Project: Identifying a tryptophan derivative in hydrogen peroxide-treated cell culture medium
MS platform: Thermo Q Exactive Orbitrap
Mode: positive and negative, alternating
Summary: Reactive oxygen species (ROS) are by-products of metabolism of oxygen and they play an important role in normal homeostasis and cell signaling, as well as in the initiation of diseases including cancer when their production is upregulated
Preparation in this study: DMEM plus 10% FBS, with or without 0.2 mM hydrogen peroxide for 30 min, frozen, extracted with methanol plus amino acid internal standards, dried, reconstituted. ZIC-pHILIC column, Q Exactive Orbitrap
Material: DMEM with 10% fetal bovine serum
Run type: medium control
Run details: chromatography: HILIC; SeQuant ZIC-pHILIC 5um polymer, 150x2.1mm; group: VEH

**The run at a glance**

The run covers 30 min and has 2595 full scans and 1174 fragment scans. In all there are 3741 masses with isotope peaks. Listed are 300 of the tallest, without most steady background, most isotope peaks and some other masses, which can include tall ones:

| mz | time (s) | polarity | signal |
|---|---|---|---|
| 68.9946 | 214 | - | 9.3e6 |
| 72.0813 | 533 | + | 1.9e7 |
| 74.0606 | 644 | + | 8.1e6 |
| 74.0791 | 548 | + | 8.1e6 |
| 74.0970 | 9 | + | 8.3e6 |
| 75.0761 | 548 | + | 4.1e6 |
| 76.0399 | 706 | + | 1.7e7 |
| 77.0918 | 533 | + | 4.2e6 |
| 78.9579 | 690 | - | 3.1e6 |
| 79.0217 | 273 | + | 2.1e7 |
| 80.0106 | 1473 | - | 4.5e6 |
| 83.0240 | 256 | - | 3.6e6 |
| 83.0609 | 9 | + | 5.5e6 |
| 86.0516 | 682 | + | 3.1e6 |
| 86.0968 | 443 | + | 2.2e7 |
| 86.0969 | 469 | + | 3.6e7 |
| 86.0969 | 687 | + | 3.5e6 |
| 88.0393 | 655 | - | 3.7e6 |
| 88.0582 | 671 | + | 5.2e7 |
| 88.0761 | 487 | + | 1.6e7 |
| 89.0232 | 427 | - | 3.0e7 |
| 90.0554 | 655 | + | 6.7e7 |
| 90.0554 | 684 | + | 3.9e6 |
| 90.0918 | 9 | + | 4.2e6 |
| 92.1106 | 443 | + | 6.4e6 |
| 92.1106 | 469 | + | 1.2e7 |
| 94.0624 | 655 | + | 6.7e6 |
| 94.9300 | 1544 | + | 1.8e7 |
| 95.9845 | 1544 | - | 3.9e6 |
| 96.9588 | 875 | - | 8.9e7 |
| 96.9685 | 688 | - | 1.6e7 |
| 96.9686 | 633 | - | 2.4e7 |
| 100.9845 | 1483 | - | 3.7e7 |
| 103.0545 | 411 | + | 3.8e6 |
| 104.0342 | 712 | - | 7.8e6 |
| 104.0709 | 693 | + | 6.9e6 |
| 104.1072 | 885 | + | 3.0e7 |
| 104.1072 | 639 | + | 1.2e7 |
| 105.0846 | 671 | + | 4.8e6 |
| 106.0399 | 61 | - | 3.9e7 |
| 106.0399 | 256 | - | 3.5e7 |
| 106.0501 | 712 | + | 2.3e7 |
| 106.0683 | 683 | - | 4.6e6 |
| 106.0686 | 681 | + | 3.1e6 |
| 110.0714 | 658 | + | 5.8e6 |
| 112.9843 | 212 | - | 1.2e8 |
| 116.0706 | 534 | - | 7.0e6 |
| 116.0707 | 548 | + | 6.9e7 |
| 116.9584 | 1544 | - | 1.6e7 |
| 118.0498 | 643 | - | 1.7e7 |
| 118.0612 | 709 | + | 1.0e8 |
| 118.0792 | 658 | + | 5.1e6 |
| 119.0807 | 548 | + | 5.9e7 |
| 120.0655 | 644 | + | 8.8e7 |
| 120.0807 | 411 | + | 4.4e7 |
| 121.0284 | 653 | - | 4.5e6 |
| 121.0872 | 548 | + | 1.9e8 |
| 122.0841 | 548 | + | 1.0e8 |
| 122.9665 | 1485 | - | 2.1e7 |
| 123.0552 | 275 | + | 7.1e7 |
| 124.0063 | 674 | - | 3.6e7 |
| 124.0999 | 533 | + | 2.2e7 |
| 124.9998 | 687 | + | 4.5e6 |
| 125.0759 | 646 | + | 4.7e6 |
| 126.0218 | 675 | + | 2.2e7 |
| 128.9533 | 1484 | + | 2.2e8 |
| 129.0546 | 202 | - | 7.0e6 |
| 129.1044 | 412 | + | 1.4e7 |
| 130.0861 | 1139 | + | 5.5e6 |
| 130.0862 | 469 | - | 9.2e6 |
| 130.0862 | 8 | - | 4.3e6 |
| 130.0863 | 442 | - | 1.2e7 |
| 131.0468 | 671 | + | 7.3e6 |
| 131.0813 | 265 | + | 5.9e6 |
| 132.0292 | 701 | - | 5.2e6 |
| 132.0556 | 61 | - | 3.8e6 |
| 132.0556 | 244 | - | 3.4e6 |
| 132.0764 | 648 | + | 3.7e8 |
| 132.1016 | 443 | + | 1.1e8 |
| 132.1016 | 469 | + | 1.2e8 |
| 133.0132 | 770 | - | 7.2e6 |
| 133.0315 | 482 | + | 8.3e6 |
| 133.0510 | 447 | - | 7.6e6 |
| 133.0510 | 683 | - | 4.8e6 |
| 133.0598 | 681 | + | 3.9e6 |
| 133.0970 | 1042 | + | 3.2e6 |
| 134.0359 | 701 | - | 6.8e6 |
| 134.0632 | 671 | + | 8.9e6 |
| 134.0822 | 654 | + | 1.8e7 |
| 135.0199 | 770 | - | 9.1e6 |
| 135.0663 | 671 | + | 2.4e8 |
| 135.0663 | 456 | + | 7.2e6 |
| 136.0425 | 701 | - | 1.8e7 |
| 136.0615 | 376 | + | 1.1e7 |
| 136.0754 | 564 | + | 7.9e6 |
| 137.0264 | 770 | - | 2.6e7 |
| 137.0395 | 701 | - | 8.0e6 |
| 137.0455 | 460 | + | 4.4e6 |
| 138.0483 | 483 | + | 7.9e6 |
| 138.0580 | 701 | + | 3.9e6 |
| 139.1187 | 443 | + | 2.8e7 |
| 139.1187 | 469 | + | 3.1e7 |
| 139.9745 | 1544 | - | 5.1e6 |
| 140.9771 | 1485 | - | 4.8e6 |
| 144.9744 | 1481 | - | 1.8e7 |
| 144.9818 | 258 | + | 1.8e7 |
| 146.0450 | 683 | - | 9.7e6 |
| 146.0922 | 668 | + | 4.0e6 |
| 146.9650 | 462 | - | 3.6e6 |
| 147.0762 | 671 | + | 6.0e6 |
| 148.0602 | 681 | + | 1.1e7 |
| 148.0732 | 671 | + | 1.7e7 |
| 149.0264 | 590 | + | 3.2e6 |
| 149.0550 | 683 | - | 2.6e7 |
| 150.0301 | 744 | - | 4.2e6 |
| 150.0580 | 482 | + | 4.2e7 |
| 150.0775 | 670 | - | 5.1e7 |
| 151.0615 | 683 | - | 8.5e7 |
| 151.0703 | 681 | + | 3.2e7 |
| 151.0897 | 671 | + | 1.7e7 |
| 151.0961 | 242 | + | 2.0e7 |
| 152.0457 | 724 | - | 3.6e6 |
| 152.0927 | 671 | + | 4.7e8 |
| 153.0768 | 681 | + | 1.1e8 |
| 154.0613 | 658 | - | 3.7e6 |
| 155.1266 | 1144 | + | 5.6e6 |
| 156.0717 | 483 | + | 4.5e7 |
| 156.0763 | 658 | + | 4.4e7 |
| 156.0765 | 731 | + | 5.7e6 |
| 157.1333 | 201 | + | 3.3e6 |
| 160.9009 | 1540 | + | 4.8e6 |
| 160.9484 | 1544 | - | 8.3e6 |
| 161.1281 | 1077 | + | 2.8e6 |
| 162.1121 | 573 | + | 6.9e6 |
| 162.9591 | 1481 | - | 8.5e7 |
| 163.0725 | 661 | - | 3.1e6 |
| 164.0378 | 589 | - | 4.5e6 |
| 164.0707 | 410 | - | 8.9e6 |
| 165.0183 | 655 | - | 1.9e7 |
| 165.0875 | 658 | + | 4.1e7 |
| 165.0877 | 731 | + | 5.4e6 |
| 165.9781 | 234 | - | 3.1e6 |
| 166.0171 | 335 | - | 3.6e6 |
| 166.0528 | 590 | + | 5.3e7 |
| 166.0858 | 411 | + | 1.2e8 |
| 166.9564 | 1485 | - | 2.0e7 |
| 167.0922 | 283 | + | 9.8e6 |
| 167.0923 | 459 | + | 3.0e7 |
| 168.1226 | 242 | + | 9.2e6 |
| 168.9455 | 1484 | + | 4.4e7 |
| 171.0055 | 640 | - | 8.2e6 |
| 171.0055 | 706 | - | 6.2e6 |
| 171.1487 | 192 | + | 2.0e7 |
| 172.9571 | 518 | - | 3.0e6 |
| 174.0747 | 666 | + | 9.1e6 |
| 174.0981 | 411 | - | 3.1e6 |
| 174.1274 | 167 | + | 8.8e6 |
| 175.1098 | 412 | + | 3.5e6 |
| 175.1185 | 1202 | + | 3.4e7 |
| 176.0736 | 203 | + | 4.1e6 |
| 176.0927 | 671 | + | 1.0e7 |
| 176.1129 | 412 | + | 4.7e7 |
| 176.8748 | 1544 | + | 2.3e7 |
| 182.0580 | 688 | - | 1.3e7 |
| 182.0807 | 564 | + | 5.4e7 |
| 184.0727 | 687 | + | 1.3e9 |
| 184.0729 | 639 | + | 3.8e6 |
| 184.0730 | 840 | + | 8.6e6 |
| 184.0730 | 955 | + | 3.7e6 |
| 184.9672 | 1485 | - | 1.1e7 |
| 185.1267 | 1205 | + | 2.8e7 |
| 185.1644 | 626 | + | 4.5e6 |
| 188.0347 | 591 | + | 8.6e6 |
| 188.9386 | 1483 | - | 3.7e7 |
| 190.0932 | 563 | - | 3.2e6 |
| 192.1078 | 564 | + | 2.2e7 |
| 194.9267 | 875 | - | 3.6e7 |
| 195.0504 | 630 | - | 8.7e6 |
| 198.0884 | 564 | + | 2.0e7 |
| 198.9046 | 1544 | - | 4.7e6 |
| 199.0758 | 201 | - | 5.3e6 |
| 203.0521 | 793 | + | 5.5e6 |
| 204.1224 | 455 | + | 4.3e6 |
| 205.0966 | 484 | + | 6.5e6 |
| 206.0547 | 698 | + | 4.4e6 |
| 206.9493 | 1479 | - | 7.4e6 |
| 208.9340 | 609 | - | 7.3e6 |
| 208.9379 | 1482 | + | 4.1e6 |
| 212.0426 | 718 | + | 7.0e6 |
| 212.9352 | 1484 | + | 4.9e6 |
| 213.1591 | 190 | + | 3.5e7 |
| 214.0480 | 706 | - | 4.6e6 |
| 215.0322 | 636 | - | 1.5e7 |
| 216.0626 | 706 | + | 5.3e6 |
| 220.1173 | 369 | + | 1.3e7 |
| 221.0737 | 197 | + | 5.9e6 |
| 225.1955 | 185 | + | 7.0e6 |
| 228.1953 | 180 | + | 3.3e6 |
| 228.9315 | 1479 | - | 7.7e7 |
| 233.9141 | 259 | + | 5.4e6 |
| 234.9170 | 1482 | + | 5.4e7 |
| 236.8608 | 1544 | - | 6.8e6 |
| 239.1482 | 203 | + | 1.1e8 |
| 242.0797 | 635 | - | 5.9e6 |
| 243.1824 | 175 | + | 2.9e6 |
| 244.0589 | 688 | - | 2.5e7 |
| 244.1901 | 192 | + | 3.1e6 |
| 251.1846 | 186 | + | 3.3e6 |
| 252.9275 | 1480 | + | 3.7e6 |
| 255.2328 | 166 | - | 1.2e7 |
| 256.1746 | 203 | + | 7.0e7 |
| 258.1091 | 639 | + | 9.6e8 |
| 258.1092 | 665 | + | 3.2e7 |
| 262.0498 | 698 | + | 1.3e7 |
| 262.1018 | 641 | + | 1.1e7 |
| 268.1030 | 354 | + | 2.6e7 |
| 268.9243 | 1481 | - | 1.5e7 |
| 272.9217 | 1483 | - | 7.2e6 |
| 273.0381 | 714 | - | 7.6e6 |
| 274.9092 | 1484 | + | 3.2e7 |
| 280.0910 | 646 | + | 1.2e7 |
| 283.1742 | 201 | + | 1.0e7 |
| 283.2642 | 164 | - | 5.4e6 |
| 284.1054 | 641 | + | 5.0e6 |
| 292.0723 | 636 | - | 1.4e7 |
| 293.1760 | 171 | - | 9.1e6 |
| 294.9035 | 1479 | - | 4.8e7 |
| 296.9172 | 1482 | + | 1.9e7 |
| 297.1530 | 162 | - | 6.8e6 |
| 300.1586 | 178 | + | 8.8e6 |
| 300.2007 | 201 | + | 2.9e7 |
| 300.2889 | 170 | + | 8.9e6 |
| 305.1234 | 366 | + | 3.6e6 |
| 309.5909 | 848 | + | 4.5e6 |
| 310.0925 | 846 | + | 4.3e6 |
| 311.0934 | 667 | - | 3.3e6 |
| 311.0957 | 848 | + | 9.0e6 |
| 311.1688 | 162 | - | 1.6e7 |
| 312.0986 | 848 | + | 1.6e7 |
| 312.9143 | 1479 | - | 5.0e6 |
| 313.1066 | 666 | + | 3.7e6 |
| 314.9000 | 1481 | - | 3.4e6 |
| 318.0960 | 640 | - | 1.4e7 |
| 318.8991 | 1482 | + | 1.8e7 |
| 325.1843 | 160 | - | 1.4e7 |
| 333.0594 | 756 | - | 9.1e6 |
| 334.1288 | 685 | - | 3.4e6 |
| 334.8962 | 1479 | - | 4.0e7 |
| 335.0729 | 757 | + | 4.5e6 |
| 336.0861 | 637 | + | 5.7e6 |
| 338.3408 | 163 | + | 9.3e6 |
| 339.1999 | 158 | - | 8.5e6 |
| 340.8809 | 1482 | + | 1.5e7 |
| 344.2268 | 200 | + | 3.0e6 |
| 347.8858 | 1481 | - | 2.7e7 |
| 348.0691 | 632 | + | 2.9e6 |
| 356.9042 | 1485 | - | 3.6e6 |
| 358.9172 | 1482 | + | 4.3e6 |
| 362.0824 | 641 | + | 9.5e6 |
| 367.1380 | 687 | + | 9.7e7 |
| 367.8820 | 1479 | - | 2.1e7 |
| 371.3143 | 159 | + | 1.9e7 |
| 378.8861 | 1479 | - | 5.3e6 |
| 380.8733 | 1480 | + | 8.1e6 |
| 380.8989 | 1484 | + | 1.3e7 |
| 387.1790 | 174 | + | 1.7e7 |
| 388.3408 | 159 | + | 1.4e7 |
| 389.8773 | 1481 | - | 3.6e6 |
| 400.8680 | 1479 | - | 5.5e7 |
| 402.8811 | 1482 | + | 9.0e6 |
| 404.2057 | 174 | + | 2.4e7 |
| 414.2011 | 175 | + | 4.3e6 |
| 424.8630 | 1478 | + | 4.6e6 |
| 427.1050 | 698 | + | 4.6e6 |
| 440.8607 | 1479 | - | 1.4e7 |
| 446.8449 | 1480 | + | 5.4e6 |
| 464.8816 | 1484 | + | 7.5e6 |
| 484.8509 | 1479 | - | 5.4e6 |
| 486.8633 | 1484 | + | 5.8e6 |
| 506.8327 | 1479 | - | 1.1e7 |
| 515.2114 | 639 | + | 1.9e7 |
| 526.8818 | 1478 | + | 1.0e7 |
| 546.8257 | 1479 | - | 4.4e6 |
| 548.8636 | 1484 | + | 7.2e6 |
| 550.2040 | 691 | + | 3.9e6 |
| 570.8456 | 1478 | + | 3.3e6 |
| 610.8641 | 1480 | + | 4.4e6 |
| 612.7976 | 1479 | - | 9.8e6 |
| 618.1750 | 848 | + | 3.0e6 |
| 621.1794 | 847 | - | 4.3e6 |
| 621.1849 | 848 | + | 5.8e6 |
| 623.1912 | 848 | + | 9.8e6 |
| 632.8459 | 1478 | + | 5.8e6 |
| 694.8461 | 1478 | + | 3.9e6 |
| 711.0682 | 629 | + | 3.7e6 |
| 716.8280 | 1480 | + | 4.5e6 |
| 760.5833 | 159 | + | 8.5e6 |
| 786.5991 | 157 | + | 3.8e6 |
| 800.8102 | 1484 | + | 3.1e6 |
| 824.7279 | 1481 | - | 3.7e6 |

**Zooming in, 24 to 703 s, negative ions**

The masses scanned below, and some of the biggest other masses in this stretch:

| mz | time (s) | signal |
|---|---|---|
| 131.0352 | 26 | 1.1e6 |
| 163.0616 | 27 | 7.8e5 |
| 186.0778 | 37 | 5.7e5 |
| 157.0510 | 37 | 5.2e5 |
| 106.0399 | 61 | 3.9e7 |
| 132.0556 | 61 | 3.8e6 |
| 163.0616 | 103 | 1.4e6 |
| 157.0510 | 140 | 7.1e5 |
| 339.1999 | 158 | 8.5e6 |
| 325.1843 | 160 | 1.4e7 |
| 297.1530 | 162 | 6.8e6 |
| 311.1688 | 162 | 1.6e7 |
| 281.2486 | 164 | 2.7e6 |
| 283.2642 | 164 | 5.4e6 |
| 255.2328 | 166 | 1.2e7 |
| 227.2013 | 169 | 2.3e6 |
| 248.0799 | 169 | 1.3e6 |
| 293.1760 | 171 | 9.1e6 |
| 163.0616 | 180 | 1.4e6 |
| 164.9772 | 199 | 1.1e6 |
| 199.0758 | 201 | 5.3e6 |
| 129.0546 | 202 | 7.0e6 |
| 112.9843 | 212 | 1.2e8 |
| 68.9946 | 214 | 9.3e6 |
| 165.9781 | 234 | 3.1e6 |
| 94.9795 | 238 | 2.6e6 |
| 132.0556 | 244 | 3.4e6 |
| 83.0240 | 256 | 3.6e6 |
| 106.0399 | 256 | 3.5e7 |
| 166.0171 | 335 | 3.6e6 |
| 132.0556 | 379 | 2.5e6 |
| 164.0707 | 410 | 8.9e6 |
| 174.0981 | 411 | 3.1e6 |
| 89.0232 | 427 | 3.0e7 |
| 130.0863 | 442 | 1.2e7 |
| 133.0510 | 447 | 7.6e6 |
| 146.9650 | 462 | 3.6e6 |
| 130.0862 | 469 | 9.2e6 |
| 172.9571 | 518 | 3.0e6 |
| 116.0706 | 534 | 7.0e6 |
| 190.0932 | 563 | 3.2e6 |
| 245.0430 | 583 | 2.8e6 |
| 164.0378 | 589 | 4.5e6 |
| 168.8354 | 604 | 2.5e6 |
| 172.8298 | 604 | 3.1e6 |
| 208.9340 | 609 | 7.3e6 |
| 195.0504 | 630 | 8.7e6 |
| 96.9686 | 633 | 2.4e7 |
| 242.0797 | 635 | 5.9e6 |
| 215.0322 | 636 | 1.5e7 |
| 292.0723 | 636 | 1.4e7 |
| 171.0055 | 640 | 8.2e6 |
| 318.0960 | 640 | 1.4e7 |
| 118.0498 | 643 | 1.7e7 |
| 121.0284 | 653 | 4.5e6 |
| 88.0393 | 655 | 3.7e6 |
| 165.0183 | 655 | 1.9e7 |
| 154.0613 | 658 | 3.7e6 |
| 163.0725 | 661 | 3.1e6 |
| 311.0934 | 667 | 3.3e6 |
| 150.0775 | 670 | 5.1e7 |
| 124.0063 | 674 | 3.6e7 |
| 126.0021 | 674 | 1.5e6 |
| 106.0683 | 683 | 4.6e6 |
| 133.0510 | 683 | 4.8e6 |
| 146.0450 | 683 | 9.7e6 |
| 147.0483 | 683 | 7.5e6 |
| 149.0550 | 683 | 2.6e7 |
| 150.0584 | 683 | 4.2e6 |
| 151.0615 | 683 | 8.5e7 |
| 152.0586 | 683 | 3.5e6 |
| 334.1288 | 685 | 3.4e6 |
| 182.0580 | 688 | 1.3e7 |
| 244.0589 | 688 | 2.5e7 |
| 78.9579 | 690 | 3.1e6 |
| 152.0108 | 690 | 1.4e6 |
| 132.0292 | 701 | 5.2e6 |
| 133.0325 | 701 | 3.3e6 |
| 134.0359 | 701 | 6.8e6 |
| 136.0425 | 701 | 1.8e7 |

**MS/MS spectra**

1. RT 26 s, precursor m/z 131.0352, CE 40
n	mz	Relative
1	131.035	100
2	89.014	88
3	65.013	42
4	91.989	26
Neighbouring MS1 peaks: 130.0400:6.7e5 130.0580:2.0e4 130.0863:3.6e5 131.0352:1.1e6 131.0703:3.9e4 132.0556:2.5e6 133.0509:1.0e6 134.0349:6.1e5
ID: Ion formula probably C5H7O4-. Some main peaks are unassigned, so the spectrum may be mixed.

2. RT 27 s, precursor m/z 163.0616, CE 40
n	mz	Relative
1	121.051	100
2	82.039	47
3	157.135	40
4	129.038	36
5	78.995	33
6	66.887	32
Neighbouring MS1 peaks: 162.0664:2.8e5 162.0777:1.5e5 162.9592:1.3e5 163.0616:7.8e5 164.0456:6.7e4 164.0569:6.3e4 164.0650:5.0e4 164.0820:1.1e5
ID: Composition C7H7N4O-; not identified further. A better scan would help confirm this. Some main peaks are unassigned, so the spectrum may be mixed.

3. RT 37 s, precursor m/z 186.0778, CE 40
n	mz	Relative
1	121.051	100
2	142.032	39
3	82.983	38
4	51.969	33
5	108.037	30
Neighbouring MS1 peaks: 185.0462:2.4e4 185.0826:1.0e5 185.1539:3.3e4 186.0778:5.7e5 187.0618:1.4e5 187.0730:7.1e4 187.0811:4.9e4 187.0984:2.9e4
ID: Composition C9H8N5-; not identified further. A better scan would help confirm this. Some main peaks are unassigned, so the spectrum may be mixed.

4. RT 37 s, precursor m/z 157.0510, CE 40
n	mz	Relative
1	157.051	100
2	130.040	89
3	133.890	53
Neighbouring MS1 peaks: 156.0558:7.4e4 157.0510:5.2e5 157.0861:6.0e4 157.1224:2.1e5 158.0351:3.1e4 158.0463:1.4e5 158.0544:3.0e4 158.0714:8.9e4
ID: Ion formula probably C7H9O4-. A better scan would help confirm this.

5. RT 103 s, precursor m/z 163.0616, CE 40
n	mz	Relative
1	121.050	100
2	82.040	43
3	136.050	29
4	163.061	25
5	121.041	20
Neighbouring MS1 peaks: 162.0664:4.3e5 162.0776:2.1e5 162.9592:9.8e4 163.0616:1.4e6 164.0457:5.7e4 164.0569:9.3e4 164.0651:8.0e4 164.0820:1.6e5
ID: Composition C7H7N4O-; not identified further. A better scan would help confirm this.

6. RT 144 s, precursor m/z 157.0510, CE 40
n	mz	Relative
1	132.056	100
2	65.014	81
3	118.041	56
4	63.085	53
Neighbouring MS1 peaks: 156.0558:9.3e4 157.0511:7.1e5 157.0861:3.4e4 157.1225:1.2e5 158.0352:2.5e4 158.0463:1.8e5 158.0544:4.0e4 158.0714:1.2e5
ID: Ion formula probably C8H5N4-. A better scan would help confirm this. Some main peaks are unassigned, so the spectrum may be mixed.

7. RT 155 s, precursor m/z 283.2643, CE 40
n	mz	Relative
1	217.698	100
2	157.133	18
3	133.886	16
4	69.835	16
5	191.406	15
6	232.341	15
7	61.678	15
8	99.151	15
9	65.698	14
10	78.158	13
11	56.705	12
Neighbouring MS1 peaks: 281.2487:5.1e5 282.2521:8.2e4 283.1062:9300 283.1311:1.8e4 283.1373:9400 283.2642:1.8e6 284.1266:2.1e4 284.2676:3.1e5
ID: Ion formula probably C18H35O2-. A better scan would help confirm this. Some main peaks are unassigned, so the spectrum may be mixed.

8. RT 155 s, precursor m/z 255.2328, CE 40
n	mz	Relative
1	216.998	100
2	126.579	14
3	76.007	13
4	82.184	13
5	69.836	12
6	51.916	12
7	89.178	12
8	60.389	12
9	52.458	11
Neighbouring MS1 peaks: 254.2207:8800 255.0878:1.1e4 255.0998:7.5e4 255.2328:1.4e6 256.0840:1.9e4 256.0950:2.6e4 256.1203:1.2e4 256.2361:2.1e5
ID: Ion formula probably C16H31O2-. Some main peaks are unassigned, so the spectrum may be mixed.

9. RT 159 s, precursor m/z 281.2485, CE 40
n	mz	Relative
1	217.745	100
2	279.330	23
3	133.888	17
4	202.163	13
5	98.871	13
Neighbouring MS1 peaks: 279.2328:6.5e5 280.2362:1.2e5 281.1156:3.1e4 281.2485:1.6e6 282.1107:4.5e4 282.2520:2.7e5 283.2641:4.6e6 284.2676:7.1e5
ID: Ion formula probably C18H33O2-. Some main peaks are unassigned, so the spectrum may be mixed.

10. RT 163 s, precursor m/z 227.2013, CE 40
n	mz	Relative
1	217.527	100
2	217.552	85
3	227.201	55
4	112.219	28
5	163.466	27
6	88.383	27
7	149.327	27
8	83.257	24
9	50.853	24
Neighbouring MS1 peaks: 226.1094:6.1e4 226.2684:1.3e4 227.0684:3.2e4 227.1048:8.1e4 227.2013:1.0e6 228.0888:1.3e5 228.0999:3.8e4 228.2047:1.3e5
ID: Composition C14H27O2-; not identified further. A better scan would help confirm this. Some main peaks are unassigned, so the spectrum may be mixed.

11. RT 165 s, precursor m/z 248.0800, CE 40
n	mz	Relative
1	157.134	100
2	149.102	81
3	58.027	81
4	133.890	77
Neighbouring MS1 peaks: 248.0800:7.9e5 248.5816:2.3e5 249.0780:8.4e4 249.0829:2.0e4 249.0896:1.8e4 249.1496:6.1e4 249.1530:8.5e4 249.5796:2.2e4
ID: Reads as multiply charged ion. Another ion of the same compound would help confirm this. Estimated probability 0.90.

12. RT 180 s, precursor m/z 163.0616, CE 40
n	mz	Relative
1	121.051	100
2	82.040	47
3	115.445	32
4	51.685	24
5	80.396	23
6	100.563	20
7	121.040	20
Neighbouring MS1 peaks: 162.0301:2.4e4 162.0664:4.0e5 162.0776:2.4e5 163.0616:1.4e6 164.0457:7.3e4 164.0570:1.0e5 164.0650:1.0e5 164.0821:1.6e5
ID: Composition C7H7N4O-; not identified further. A better scan would help confirm this.

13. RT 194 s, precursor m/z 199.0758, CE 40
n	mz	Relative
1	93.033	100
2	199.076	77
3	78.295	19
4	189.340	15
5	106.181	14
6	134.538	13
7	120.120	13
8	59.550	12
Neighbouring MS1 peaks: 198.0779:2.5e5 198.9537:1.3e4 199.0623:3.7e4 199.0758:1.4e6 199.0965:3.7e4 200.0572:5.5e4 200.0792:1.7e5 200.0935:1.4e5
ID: Composition C13H11O2-; not identified further. A better scan would help confirm this.

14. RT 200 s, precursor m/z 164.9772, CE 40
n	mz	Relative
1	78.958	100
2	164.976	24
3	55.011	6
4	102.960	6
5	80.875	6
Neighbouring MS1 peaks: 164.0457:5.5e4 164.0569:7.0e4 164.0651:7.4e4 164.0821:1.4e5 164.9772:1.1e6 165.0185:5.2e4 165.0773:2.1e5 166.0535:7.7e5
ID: Reads as inorganic or metal-containing ion. Estimated probability 0.65.

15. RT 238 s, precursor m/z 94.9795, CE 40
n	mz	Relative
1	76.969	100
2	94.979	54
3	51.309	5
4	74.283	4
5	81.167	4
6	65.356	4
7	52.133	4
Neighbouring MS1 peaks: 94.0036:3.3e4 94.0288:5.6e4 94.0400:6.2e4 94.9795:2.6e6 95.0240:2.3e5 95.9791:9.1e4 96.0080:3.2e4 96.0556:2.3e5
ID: Reads as inorganic or metal-containing ion. A better scan would help confirm this. Estimated probability 0.78.

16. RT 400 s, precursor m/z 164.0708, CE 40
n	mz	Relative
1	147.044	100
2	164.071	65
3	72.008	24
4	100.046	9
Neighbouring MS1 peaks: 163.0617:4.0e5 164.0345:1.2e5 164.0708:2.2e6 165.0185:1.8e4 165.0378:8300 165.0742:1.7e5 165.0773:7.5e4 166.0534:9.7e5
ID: Composition C9H10NO2-; not identified further. A better scan would help confirm this.

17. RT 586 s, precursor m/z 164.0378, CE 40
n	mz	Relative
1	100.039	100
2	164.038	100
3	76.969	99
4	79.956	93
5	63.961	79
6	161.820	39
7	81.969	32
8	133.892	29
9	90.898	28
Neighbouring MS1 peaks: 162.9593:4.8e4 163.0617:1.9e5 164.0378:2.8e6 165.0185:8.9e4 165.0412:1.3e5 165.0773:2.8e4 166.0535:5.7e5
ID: Composition C5H10NO3S-; not identified further. A better scan would help confirm this.

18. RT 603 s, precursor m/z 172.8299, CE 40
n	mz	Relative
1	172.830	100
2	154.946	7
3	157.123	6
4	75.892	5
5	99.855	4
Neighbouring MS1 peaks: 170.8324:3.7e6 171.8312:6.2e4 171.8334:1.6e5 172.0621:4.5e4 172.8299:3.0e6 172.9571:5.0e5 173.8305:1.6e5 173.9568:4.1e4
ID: Reads as inorganic or metal-containing ion. Estimated probability 0.65.

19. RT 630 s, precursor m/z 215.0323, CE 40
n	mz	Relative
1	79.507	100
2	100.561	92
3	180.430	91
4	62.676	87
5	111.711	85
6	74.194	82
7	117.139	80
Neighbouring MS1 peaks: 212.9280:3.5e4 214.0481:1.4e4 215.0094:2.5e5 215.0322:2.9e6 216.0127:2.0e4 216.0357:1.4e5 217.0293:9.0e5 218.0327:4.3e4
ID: Ion formula probably C5H12O7P-. Another ion of the same compound would help confirm this. Some main peaks are unassigned, so the spectrum may be mixed.

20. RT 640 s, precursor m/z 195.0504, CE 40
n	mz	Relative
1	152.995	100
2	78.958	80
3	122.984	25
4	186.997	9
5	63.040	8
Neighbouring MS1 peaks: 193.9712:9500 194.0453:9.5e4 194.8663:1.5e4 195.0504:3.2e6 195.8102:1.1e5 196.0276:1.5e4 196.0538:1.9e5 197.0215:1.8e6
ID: Composition C6H11O7-; not identified further. A better scan would help confirm this. Some main peaks are unassigned, so the spectrum may be mixed.

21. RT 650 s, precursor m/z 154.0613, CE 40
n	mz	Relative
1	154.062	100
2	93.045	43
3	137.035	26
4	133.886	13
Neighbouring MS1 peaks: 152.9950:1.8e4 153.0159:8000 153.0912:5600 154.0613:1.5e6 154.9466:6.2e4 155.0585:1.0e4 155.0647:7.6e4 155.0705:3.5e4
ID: Composition C6H8N3O2-; not identified further. A better scan would help confirm this.

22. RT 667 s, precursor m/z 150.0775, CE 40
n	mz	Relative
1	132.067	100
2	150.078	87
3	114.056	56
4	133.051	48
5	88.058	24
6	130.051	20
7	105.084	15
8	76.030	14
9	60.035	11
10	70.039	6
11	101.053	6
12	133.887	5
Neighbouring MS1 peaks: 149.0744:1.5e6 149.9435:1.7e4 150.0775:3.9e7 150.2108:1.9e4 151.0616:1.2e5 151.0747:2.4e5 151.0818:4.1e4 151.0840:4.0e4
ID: C5H12NO4-; most likely C5H13NO4 as [M-H]-. No structure assigned. Estimated probability 0.81.
Peaks: 114.056 C5H8NO2-; 132.067 C5H10NO3-; 133.051 C5H9O4-; 150.078 precursor

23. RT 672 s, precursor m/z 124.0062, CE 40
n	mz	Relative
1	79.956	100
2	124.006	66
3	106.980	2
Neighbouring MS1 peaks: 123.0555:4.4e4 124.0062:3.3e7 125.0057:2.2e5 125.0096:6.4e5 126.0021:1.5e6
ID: Reads as inorganic or metal-containing ion. Estimated probability 0.80.

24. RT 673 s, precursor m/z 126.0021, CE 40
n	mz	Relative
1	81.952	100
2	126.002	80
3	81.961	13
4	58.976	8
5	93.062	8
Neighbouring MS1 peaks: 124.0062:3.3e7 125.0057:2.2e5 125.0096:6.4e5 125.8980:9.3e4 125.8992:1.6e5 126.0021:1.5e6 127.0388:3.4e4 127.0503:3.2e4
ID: Reads as inorganic or metal-containing ion. Estimated probability 0.65.

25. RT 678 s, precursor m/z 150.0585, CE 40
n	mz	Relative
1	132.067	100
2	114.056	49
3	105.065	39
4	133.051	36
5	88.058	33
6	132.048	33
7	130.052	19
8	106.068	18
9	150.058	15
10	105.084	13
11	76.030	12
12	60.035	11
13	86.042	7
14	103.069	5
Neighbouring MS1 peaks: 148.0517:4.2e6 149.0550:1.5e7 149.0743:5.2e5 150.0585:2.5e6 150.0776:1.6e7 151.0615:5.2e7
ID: Neutral losses: H2O to 132.048. The spectrum may be mixed.

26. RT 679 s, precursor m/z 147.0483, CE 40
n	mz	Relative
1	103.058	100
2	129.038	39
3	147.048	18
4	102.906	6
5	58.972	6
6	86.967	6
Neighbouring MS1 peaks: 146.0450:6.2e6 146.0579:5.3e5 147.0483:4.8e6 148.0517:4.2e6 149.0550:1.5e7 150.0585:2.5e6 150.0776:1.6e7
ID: Neutral losses: H2O to 129.038, CO2 to 103.058.

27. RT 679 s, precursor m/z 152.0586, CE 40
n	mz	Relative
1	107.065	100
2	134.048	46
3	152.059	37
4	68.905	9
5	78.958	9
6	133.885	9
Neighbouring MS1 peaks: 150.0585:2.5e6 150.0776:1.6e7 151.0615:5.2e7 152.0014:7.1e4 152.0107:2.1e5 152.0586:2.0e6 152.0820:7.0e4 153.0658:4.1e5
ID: Neutral losses: H2O to 134.048.

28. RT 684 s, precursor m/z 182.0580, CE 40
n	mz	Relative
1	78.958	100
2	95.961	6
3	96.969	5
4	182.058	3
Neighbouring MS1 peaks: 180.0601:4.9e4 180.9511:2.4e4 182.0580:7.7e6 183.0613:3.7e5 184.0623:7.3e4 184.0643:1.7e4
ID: Reads as inorganic or metal-containing ion. Estimated probability 0.80.

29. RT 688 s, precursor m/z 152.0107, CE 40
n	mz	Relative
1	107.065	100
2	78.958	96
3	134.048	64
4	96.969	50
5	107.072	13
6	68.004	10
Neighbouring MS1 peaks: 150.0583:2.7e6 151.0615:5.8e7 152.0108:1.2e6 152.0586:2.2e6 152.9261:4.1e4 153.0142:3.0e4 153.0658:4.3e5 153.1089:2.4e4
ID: Unknown. The spectrum may be mixed.

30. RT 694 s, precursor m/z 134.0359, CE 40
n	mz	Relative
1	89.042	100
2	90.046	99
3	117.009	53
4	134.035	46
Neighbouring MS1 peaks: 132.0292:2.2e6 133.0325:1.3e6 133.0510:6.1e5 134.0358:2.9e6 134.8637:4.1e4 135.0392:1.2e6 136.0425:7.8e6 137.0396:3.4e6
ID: Ion formula probably C5H9O2S-. The selected precursor is its M+1 isotope peak.

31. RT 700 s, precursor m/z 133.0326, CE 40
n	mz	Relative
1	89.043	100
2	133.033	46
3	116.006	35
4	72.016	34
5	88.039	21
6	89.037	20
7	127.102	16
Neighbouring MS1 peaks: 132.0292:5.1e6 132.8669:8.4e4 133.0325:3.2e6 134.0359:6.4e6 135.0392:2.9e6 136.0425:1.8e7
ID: Neutral losses: NH3 to 116.006, CO2 to 89.043.

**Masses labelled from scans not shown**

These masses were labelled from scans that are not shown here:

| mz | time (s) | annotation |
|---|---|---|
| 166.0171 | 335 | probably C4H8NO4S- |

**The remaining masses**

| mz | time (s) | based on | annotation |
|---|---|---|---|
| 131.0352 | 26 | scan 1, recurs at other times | tentatively C5H7O4- (the spectrum may be mixed) (perhaps background, or a peak's tail) |
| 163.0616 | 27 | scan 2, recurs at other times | probably C7H7N4O- (the spectrum may be mixed) (perhaps background, or a peak's tail) |
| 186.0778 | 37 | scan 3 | probably C9H8N5- (the spectrum may be mixed) |
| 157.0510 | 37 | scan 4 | tentatively C7H9O4- |
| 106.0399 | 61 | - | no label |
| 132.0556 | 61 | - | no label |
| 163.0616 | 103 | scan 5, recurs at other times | probably C7H7N4O- (perhaps background, or a peak's tail) |
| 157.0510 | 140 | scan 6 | tentatively C8H5N4- (the spectrum may be mixed) |
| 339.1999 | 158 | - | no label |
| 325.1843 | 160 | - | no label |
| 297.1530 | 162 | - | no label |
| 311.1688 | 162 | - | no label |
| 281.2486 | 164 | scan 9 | tentatively C18H33O2- (the spectrum may be mixed) |
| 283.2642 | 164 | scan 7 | tentatively C18H35O2- (the spectrum may be mixed) |
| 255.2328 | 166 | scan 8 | tentatively C16H31O2- (the spectrum may be mixed) |
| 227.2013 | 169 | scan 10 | probably C14H27O2- (the spectrum may be mixed) |
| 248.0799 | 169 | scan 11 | probably a multiply charged ion |
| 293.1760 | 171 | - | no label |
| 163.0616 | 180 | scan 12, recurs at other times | probably C7H7N4O- (perhaps background, or a peak's tail) |
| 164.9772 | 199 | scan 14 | probably an inorganic or metal-containing ion |
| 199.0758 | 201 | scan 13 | probably C13H11O2- |
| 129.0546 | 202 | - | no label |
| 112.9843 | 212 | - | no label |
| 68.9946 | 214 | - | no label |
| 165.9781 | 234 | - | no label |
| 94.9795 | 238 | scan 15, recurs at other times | probably an inorganic or metal-containing ion (perhaps background, or a peak's tail) |
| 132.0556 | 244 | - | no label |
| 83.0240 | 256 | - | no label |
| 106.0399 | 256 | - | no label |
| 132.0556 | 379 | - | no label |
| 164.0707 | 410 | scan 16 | probably C9H10NO2- |
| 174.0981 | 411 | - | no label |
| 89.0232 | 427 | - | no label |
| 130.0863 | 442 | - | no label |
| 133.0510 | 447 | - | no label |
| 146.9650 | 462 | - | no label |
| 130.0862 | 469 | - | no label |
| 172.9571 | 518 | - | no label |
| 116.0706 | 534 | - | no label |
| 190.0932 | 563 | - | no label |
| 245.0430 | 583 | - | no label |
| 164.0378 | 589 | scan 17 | probably C5H10NO3S- |
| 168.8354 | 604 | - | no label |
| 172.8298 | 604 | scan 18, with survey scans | probably an isotope peak of 170.8324 |
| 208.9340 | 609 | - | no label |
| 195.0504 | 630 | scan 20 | probably C6H11O7- (the spectrum may be mixed) |
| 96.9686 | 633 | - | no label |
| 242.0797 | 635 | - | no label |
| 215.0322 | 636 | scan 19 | tentatively C5H12O7P- (the spectrum may be mixed) |
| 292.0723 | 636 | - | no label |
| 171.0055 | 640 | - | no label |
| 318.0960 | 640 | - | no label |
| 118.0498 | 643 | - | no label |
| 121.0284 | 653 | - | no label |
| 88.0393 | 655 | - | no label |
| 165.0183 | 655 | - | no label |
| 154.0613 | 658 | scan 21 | probably C6H8N3O2- |
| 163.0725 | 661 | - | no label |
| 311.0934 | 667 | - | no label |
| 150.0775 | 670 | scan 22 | probably C5H13NO4 [M-H]- |
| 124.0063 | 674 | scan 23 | probably an inorganic or metal-containing ion |
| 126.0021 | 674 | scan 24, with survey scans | probably an isotope peak of 124.0063 |
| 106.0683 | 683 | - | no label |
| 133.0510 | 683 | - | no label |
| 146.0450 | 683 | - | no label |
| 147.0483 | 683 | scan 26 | no label |
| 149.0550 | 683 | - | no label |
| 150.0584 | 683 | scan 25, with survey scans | probably an isotope peak of 149.0550 |
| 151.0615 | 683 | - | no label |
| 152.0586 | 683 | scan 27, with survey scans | probably an isotope peak of 151.0615 |
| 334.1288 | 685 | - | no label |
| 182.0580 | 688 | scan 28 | probably an inorganic or metal-containing ion |
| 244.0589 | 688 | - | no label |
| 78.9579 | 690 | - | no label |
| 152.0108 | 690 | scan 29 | no label |
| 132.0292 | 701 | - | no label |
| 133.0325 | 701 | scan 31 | no label |
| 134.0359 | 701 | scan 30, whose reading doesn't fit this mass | no label |
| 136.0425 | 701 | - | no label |